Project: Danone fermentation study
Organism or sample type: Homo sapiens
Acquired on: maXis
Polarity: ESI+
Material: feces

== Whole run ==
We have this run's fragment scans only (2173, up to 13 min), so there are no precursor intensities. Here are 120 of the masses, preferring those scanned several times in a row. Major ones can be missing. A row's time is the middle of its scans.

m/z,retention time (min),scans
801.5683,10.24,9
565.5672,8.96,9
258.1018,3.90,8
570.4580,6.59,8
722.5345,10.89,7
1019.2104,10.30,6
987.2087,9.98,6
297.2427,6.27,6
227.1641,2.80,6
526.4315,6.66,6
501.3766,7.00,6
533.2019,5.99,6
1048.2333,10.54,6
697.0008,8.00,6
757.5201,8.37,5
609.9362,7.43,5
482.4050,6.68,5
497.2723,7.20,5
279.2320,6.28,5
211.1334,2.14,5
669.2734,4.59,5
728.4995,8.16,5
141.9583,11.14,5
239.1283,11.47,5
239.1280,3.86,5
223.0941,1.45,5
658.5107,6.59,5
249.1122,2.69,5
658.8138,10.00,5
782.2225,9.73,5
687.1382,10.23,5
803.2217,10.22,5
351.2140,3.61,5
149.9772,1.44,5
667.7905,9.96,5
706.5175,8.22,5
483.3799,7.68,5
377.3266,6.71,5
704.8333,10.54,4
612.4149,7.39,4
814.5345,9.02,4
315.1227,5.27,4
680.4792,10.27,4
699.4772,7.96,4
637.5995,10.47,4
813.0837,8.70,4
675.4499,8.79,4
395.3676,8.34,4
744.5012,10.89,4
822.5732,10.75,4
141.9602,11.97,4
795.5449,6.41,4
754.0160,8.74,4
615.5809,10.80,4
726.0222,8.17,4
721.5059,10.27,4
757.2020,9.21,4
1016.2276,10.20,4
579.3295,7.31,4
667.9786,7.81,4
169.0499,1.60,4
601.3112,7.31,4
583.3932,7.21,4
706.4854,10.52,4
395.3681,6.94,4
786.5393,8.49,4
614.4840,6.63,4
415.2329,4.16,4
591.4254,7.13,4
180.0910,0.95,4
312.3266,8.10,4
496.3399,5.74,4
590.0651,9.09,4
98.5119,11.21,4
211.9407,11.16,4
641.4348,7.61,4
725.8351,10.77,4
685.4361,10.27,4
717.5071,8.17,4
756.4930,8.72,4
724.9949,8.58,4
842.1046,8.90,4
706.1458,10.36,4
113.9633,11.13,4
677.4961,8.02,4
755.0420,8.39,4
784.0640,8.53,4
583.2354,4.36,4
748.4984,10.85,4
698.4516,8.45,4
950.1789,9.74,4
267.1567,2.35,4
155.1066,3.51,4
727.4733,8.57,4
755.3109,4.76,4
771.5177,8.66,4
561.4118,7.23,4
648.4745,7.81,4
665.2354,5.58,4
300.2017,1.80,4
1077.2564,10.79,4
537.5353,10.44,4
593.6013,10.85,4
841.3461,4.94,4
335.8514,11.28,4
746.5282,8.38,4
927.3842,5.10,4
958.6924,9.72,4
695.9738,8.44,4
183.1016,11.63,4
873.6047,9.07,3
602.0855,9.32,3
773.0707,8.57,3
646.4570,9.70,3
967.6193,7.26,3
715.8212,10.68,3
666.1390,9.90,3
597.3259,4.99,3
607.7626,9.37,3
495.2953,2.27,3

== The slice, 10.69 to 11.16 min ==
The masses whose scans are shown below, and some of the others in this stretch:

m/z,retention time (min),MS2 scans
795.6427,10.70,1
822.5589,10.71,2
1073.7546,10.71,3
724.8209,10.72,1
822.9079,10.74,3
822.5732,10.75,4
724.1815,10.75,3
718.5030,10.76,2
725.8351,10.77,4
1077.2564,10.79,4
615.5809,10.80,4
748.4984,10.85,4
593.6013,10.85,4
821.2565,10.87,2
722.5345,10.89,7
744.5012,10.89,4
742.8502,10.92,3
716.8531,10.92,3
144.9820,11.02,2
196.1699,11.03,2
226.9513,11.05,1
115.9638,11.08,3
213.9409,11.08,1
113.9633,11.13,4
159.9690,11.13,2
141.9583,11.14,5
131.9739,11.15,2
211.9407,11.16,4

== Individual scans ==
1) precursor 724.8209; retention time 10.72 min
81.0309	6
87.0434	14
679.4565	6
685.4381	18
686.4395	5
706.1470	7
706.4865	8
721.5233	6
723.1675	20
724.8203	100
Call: Fragments with one fitting formula: 87.0434 C4H7O2+. Formula: undetermined. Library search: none.

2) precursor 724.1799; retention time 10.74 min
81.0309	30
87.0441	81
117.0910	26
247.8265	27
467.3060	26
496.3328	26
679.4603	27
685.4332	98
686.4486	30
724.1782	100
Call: Fragments with one fitting formula: 117.0910 C6H13O2+, 87.0441 C4H7O2+. Formula: undetermined. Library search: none.

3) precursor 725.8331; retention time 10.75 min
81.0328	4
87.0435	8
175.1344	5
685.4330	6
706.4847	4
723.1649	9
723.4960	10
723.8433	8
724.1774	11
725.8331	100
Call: Fragments with one fitting formula: 87.0435 C4H7O2+. Formula: undetermined. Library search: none.

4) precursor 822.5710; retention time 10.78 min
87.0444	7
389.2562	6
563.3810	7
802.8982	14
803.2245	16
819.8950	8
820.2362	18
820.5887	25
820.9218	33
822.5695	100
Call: Fragments with one fitting formula: 87.0444 C4H7O2+. Formula: undetermined. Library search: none.

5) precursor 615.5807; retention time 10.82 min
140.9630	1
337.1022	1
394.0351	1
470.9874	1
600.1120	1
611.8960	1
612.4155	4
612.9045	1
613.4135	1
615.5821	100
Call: Ion formula probably C38H76N2NaO2+. This ion alone may not settle the call.

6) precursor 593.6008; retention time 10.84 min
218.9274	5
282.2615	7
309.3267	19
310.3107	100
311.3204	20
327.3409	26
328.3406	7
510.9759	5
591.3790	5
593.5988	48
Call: Tentatively CCCCCCCCCCCCCCCCCC(=O)NCCNC(=O)CCCCCCCCCCCCCCCCC or a related isomer (C38H76N2O2, [M+H]+). This scan alone may not settle the call. Estimated probability 0.61.
Assigned peaks:
  309.3267 C20H41N2+
  310.3107 C20H40NO+
  593.5988 precursor

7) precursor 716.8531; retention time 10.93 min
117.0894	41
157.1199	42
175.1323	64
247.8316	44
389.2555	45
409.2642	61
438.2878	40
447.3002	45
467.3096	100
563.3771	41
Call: Formula: undetermined. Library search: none.

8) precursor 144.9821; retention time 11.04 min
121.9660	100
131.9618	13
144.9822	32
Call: Reads as inorganic or metal-containing ion. Estimated probability 0.80.

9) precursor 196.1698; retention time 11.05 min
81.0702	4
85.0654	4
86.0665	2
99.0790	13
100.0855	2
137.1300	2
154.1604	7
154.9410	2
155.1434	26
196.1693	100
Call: Composition C12H22NO+; not identified further. This scan alone may not settle the call. Estimated probability 0.96.
Assigned peaks:
  81.0702 C6H9+
  85.0654 C5H9O+
  155.1434 C10H19O+ (loss of C2H3N)
  196.1693 precursor

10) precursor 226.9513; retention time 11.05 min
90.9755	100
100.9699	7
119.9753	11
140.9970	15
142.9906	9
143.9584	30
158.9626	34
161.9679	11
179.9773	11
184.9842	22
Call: Reads as salt cluster ion. This scan alone may not settle the call. Estimated probability 0.78.

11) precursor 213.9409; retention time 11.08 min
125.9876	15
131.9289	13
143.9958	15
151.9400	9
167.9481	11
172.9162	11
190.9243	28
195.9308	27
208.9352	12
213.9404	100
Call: Reads as inorganic or metal-containing ion. Estimated probability 0.65.

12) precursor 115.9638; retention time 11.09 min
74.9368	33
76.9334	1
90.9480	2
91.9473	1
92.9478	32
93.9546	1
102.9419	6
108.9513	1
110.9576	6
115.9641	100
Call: Reads as inorganic or metal-containing ion. Estimated probability 0.80.

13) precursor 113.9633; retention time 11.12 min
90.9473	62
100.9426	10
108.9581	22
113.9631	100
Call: Reads as iron adduct ion (FeC2H4NO+). This scan alone may not settle the call. Estimated probability 0.95.

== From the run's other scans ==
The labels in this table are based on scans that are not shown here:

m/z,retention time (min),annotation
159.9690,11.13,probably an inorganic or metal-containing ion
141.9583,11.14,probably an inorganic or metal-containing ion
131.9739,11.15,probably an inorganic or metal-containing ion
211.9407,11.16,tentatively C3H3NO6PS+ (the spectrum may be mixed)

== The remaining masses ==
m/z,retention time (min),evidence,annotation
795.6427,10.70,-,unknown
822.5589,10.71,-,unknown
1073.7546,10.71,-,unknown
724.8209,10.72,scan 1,unknown
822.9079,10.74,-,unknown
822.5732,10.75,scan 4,unknown
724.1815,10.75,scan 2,unknown
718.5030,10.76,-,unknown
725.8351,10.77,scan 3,unknown
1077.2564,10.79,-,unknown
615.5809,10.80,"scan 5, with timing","probably [M+Na]+ of the molecule that gives 593.6013 (C38H76N2O2), usually a lab contaminant"
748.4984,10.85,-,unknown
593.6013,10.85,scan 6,"tentatively CCCCCCCCCCCCCCCCCC(=O)NCCNC(=O)CCCCCCCCCCCCCCCCC or an isomer, C38H76N2O2 [M+H]+, usually a lab contaminant"
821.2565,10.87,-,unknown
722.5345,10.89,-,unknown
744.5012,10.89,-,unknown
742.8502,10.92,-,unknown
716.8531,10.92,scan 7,unknown
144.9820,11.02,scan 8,probably an inorganic or metal-containing ion
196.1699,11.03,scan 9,probably C12H22NO+
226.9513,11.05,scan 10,probably a salt cluster ion
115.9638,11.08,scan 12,probably an inorganic or metal-containing ion
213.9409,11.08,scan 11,probably an inorganic or metal-containing ion
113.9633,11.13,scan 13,probably an iron adduct ion

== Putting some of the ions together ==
- At 10.85 min, 2 masses probably come from one molecule, tentatively CCCCCCCCCCCCCCCCCC(=O)NCCNC(=O)CCCCCCCCCCCCCCCCC or an isomer (C38H76N2O2), usually a lab contaminant: 593.6013 [M+H]+ and 615.5809 [M+Na]+.